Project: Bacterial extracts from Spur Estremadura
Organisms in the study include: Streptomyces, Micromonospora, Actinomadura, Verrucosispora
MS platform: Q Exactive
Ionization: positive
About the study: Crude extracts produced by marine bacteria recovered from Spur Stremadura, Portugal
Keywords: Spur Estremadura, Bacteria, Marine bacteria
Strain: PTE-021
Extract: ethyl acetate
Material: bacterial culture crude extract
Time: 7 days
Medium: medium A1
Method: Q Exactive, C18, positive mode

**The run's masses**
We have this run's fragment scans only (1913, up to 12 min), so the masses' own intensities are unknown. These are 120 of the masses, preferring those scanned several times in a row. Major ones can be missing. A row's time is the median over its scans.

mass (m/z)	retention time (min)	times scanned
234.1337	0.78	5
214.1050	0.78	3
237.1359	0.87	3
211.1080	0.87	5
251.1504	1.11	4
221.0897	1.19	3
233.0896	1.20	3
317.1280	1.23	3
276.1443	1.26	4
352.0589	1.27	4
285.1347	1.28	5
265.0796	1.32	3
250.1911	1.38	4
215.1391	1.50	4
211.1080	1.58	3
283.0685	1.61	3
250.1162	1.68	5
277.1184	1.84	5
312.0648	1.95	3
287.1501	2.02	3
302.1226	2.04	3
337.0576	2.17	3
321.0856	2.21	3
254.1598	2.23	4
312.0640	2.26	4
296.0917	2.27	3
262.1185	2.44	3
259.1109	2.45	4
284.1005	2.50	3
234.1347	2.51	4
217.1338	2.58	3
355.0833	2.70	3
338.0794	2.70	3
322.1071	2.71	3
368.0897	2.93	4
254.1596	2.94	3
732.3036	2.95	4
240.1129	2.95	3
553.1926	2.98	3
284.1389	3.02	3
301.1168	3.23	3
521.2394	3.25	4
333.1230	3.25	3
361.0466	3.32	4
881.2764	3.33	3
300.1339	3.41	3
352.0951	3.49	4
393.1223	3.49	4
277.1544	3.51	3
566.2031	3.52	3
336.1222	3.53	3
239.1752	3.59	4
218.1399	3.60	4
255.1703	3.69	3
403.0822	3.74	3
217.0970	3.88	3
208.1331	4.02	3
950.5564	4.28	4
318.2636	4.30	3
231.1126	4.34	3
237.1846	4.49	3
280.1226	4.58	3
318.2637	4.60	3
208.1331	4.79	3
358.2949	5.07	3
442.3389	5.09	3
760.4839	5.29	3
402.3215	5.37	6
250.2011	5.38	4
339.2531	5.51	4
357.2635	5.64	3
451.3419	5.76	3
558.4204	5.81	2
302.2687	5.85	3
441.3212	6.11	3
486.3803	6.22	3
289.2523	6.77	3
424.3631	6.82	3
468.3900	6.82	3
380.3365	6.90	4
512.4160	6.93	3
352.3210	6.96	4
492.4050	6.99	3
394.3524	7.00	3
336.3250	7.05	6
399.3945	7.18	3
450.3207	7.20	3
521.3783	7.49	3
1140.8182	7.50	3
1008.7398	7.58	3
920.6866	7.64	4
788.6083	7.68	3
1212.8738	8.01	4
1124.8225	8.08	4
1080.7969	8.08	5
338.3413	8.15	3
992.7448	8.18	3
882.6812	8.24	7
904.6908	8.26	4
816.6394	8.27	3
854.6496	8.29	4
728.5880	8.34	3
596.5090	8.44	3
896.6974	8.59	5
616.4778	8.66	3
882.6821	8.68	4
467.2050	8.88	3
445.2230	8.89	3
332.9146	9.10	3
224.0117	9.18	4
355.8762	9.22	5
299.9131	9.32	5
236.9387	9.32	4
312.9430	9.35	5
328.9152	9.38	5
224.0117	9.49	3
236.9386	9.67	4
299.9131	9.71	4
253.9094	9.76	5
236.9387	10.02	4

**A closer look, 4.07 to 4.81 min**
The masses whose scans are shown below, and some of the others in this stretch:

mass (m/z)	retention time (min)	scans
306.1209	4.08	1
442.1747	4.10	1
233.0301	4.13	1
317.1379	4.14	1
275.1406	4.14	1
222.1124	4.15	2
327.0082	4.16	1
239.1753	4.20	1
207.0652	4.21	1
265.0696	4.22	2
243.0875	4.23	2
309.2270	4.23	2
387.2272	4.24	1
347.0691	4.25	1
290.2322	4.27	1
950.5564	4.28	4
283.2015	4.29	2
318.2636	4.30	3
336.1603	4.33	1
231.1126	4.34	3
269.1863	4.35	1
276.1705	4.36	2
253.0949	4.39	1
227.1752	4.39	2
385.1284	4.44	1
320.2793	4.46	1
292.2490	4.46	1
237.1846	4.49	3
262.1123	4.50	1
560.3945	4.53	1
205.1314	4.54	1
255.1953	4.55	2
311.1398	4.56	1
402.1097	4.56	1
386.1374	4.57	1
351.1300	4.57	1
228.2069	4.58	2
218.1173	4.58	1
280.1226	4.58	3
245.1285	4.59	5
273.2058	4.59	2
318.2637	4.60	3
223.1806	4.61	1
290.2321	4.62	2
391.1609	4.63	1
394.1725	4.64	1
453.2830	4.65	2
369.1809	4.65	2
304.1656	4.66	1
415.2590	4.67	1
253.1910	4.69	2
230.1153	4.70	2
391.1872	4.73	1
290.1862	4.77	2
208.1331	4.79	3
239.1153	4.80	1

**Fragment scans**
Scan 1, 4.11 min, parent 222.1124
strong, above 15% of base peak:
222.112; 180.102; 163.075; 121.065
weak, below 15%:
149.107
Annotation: C12H16NO3+; most likely C12H15NO3 as [M+H]+. No structure assigned.
Possible structures for C12H15NO3 [M+H]+ (probability):
  N,O-Diacetyltyramine, CC(=O)NCCc1ccc(OC(C)=O)cc1, p=0.43
  not listed, p=0.57
Peak assignments:
  121.065 C8H9O+
  163.075 C10H11O2+
  180.102 C10H14NO2+
  222.112 C12H16NO3+ precursor

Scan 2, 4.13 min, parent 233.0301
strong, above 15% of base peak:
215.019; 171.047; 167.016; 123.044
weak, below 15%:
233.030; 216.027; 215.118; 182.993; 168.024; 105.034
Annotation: Neutral losses: H2O to 215.019. Formula candidates: C9H13O3S2+, score 0.59. If right, neutral C9H12O3S2, [M+H]+. If C9H13O3S2+: peaks explained: 215.019 C9H11O2S2+, 182.993 C8H7OS2+, 171.047 C8H11O2S+, 167.016 C8H7O2S+, 123.044 C7H7O2+, 105.034 C7H5O+. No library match.

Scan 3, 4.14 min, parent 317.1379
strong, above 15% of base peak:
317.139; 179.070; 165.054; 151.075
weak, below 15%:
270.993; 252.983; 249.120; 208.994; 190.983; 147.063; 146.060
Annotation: Likely 1,2-bis(3,4-dimethoxyphenyl)ethanone, COc1ccc(CC(=O)c2ccc(OC)c(OC)c2)cc1OC or a close isomer (C18H20O5, [M+H]+). Class: Stilbenes.
Possible structures for C18H20O5 [M+H]+ (probability):
  1,2-bis(3,4-dimethoxyphenyl)ethanone, COc1ccc(CC(=O)c2ccc(OC)c(OC)c2)cc1OC, p=0.39
  not listed, p=0.61
Peak assignments:
  151.075 C9H11O2+
  165.054 C9H9O3+
  179.070 C10H11O3+
  317.139 C18H21O5+ precursor

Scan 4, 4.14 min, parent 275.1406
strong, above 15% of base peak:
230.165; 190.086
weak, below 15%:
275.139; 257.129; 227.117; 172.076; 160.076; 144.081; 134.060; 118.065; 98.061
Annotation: C15H19N2O3+; most likely C15H18N2O3 as [M+H]+. No structure assigned.
Peak assignments:
  98.061 C5H8NO+
  118.065 C8H8N+
  134.060 C8H8NO+
  144.081 C10H10N+
  160.076 C10H10NO+
  172.076 C11H10NO+
  190.086 C11H12NO2+
  227.117 C14H15N2O+
  257.129 C15H17N2O2+
  275.139 C15H19N2O3+ precursor

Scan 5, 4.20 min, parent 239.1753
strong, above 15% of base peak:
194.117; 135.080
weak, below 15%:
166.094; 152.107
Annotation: C13H23N2O2+; most likely C13H19NO2 as [M+NH4]+. No structure assigned.
Possible structures for C13H19NO2 [M+NH4]+ (probability):
  N-[2-(4-methoxyphenyl)ethyl]butanamide, CCCC(=O)NCCc1ccc(OC)cc1, p=0.39
  not listed, p=0.61
Peak assignments:
  135.080 C9H11O+
  152.107 C9H14NO+
  194.117 C11H16NO2+

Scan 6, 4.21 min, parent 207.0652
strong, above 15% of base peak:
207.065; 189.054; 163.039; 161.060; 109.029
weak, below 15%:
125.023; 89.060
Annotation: C11H11O4+; most likely C11H10O4 as [M+H]+. No structure assigned.
Peak assignments:
  109.029 C6H5O2+
  125.023 C6H5O3+
  161.060 C10H9O2+
  163.039 C9H7O3+
  189.054 C11H9O3+
  207.065 C11H11O4+ precursor

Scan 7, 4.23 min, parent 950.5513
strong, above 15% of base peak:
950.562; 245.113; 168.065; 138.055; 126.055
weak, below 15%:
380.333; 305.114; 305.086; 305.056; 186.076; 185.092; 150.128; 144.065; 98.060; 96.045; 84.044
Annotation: Small ions: 144.065 C6H10NO3+, 138.055 C7H8NO2+, 126.055 C6H8NO2+, 96.045 C5H6NO+. No formula scored well. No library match.

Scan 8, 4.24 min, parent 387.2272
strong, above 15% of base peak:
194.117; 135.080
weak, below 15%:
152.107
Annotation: Best ion formula, uncertain: C22H31N2O4+.
Peak assignments:
  135.080 C9H11O+
  152.107 C9H14NO+
  194.117 C11H16NO2+

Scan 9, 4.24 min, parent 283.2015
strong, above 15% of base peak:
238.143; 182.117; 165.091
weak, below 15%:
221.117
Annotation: C15H27N2O3+; most likely C15H23NO3 as [M+NH4]+. No structure assigned. Class: Benzene and substituted derivatives.
Possible structures for C15H23NO3 [M+NH4]+ (probability):
  N-[2-(3,4-dimethoxyphenyl)ethyl]pentanamide, CCCCC(=O)NCCc1ccc(OC)c(OC)c1, p=0.34
  N-[2-(3,4-dimethoxyphenyl)ethyl]-3-methylbutanamide, COc1ccc(CCNC(=O)CC(C)C)cc1OC, p=0.06
  not listed, p=0.60
Peak assignments:
  165.091 C10H13O2+
  182.117 C10H16NO2+
  238.143 C13H20NO3+

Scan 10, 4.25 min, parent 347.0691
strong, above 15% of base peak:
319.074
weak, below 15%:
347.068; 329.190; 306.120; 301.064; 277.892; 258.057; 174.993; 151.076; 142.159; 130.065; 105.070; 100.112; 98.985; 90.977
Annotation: Neutral losses: CO to 319.074, CH2O2 to 301.064. Small ions: 142.159 C9H20N+. No formula scored well. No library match.

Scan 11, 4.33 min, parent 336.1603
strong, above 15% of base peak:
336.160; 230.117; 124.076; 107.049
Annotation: C21H22NO3+; most likely C21H21NO3 as [M+H]+. No structure assigned.
Possible structures for C21H21NO3 [M+H]+ (probability):
  2-[[bis[(2-hydroxyphenyl)methyl]amino]methyl]phenol, Oc1ccccc1CN(Cc1ccccc1O)Cc1ccccc1O, p=0.47
  not listed, p=0.53
Peak assignments:
  107.049 C7H7O+
  124.076 C7H10NO+
  230.117 C14H16NO2+
  336.160 C21H22NO3+ precursor

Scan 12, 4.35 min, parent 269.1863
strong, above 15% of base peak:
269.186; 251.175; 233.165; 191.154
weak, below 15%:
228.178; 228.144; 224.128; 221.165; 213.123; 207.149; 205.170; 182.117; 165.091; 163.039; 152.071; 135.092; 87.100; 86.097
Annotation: C14H25N2O3+; most likely C14H24N2O3 as [M+H]+. No structure assigned.
Peak assignments:
  86.097 C5H12N+
  135.092 C8H11N2+
  152.071 C8H10NO2+
  165.091 C10H13O2+
  182.117 C10H16NO2+
  191.154 C12H19N2+
  205.170 C13H21N2+
  207.149 C12H19N2O+
  213.123 C10H17N2O3+
  221.165 C13H21N2O+
  224.128 C12H18NO3+
  233.165 C14H21N2O+
  251.175 C14H23N2O2+
  269.186 C14H25N2O3+ precursor

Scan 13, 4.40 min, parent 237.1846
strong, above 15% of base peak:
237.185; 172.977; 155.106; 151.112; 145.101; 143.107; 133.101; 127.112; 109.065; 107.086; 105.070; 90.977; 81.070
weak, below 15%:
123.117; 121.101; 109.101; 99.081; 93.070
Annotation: The ion is C15H25O2+.
Peak assignments:
  81.070 C6H9+
  93.070 C7H9+
  99.081 C6H11O+
  105.070 C8H9+
  107.086 C8H11+
  109.065 C7H9O+
  109.101 C8H13+
  121.101 C9H13+
  123.117 C9H15+
  127.112 C8H15O+
  133.101 C10H13+
  143.107 C8H15O2+
  151.112 C10H15O+
  155.106 C9H15O2+
  237.185 C15H25O2+ precursor

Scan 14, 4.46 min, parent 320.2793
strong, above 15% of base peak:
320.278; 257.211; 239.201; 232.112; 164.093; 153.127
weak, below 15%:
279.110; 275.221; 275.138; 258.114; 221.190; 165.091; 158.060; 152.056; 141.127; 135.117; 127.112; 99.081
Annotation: Best ion formula, uncertain: C17H38NO4+.
Peak assignments:
  99.081 C6H11O+
  127.112 C8H15O+
  135.117 C10H15+
  141.127 C9H17O+
  153.127 C10H17O+
  221.190 C15H25O+
  239.201 C15H27O2+
  257.211 C15H29O3+
  275.221 C15H31O4+
  320.278 C17H38NO4+ precursor

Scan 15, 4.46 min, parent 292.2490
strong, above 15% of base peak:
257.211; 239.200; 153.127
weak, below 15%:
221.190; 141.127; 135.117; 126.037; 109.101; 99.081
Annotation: Formula candidates: C15H34NO4+, score 0.55. If right, neutral C15H30O4, [M+NH4]+. If C15H34NO4+: assigned ions: 257.211 C15H29O3+, 239.200 C15H27O2+, 221.190 C15H25O+, 153.127 C10H17O+, 141.127 C9H17O+, 135.117 C10H15+, 109.101 C8H13+, 99.081 C6H11O+. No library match.

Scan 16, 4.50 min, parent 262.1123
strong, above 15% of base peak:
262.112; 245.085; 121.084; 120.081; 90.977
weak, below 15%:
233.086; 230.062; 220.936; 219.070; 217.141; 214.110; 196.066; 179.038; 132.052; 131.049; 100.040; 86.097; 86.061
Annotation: C12H16N5S+; most likely C12H15N5S as [M+H]+. No structure assigned.

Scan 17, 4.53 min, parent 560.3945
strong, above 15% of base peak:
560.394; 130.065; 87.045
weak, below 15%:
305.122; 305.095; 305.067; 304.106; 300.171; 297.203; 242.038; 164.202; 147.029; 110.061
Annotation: Small ions: 130.065 C9H8N+, 110.061 C6H8NO+, 87.045 C4H7O2+. No formula scored well. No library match.

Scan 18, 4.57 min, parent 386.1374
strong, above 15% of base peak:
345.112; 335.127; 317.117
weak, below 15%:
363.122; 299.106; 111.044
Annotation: Formula candidates: C16H24N3O6S+, score 0.71; C24H20NO4+, score 0.20. If right, neutral C16H23N3O6S, [M+H]+. If C16H24N3O6S+: peaks explained: 345.112 C14H21N2O6S+, 317.117 C13H21N2O5S+, 299.106 C13H19N2O4S+, 111.044 C6H7O2+. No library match.

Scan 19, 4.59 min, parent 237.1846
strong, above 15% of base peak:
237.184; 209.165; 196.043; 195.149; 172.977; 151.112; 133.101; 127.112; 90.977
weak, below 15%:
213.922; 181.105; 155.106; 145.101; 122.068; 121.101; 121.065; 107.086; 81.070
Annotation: The ion is C15H25O2+. Some main peaks are unassigned, so the spectrum may be mixed.

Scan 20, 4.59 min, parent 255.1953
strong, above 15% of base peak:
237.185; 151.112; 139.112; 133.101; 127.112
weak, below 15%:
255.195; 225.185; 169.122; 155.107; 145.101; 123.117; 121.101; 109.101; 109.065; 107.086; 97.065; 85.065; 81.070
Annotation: The ion is C15H27O3+.
Peak assignments:
  81.070 C6H9+
  85.065 C5H9O+
  97.065 C6H9O+
  107.086 C8H11+
  109.065 C7H9O+
  109.101 C8H13+
  121.101 C9H13+
  123.117 C9H15+
  127.112 C8H15O+
  133.101 C10H13+
  139.112 C9H15O+
  151.112 C10H15O+
  155.107 C9H15O2+
  169.122 C10H17O2+
  225.185 C14H25O2+
  237.185 C15H25O2+
  255.195 C15H27O3+ precursor

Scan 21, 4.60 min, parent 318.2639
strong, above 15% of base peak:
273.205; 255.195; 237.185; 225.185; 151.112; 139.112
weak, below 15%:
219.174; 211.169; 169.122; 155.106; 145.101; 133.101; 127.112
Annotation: C17H36NO4+; most likely C17H32O4 as [M+NH4]+. No structure assigned.
Peak assignments:
  127.112 C8H15O+
  133.101 C10H13+
  139.112 C9H15O+
  145.101 C11H13+
  151.112 C10H15O+
  155.106 C9H15O2+
  169.122 C10H17O2+
  219.174 C15H23O+
  225.185 C14H25O2+
  237.185 C15H25O2+
  255.195 C15H27O3+
  273.205 C15H29O4+

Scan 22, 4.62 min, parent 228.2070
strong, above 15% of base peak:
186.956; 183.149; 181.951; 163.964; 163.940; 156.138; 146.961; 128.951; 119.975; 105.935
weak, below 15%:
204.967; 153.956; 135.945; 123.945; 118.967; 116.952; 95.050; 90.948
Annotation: Reads as inorganic or metal-containing ion.

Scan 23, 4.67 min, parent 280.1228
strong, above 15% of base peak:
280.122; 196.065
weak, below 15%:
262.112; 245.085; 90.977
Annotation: C12H18N5OS+; most likely C12H17N5OS as [M+H]+. No structure assigned.
Possible structures for C12H17N5OS [M+H]+ (probability):
  CSc1nc(NCC=C(C)CO)c2c(ncn2C)n1, p=0.19
  CSc1nc(NCC=C(C)CO)c2ncn(C)c2n1 (in silico), p=0.06
  CSc1nc(N(C)CC=C(C)CO)c2[nH]cnc2n1 (in silico), p=0.04
  not listed, p=0.71
Peak assignments:
  196.065 C7H10N5S+
  245.085 C12H13N4S+
  262.112 C12H16N5S+
  280.122 C12H18N5OS+ precursor

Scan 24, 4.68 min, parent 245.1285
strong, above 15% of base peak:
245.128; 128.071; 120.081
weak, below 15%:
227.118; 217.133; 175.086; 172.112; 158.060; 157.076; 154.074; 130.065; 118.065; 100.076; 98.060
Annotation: The ion is C14H17N2O2+.
Peak assignments:
  98.060 C5H8NO+
  100.076 C5H10NO+
  118.065 C8H8N+
  120.081 C8H10N+
  128.071 C6H10NO2+
  130.065 C9H8N+
  154.074 C7H10N2O2+•
  157.076 C10H9N2+
  158.060 C10H8NO+
  172.112 C12H14N+
  175.086 C10H11N2O+
  217.133 C13H17N2O+
  227.118 C14H15N2O+
  245.128 C14H17N2O2+ precursor

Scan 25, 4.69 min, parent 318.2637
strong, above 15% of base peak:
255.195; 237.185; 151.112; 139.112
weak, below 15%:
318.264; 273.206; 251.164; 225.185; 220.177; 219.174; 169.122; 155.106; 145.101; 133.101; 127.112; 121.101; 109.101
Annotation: C17H36NO4+; most likely C17H32O4 as [M+NH4]+. No structure assigned.
Peak assignments:
  109.101 C8H13+
  121.101 C9H13+
  127.112 C8H15O+
  133.101 C10H13+
  139.112 C9H15O+
  145.101 C11H13+
  151.112 C10H15O+
  155.106 C9H15O2+
  169.122 C10H17O2+
  219.174 C15H23O+
  225.185 C14H25O2+
  237.185 C15H25O2+
  255.195 C15H27O3+
  273.206 C15H29O4+
  318.264 C17H36NO4+ precursor

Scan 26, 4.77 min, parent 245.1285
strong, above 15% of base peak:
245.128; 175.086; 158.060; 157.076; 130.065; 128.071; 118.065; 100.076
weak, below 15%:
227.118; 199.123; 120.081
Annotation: The ion is C14H17N2O2+.
Peak assignments:
  100.076 C5H10NO+
  118.065 C8H8N+
  120.081 C8H10N+
  128.071 C6H10NO2+
  130.065 C9H8N+
  157.076 C10H9N2+
  158.060 C10H8NO+
  175.086 C10H11N2O+
  199.123 C13H15N2+
  227.118 C14H15N2O+
  245.128 C14H17N2O2+ precursor

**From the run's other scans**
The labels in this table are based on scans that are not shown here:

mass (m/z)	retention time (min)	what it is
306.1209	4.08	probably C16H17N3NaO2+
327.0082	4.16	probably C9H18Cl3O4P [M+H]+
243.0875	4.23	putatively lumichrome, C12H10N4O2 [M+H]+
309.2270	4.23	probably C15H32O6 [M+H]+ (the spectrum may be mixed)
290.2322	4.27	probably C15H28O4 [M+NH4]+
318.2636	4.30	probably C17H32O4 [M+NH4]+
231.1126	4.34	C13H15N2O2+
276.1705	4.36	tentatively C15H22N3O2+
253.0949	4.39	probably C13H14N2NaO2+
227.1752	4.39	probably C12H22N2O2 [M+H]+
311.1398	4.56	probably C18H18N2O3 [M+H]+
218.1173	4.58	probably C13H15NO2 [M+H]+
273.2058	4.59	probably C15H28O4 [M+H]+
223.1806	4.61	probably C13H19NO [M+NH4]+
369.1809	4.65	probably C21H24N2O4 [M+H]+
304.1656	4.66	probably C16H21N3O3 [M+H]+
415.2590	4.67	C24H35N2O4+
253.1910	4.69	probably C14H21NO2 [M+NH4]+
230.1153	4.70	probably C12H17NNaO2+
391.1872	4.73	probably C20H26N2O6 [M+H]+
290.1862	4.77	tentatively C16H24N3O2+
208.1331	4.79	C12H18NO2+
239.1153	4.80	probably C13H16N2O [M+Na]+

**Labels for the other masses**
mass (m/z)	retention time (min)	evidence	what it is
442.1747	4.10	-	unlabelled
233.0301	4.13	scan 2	unlabelled
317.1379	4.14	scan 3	likely 1,2-bis(3,4-dimethoxyphenyl)ethanone or an isomer, C18H20O5 [M+H]+
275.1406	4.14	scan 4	probably C15H18N2O3 [M+H]+
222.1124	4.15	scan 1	probably C12H15NO3 [M+H]+
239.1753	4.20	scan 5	probably C13H19NO2 [M+NH4]+
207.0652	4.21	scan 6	probably C11H10O4 [M+H]+
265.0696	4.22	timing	probably [M+Na]+ of the molecule that gives 243.0875 (putatively lumichrome)
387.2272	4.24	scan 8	tentatively C22H31N2O4+
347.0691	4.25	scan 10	unlabelled
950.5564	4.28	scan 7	unlabelled
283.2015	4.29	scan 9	probably C15H23NO3 [M+NH4]+
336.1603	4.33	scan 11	probably C21H21NO3 [M+H]+
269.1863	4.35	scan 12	probably C14H24N2O3 [M+H]+
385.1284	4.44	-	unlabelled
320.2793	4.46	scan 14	tentatively C17H38NO4+
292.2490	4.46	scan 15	unlabelled
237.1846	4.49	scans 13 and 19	C15H25O2+
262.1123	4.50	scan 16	probably C12H15N5S [M+H]+
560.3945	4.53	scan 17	unlabelled
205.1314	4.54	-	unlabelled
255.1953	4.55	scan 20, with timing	probably [M+H-H2O]+ of the molecule that gives 273.2058 (C15H28O4)
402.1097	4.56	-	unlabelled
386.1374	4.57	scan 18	unlabelled
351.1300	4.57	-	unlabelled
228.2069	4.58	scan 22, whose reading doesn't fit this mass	unlabelled
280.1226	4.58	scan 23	probably C12H17N5OS [M+H]+
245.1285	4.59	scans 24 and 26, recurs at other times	C14H17N2O2+ (perhaps background, or a peak's tail)
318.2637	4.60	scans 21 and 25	probably C17H32O4 [M+NH4]+
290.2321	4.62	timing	probably [M+NH4]+ of the molecule that gives 273.2058 (C15H28O4)
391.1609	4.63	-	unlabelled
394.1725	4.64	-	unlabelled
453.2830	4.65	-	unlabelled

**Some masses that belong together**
- At 4.23 min, 2 masses probably come from one molecule, putatively lumichrome (C12H10N4O2): 243.0875 [M+H]+ and 265.0696 [M+Na]+.
- At 4.59 min, 3 masses probably come from one molecule, C15H28O4: 273.2058 [M+H]+, 290.2321 [M+NH4]+ and 255.1953 [M+H-H2O]+.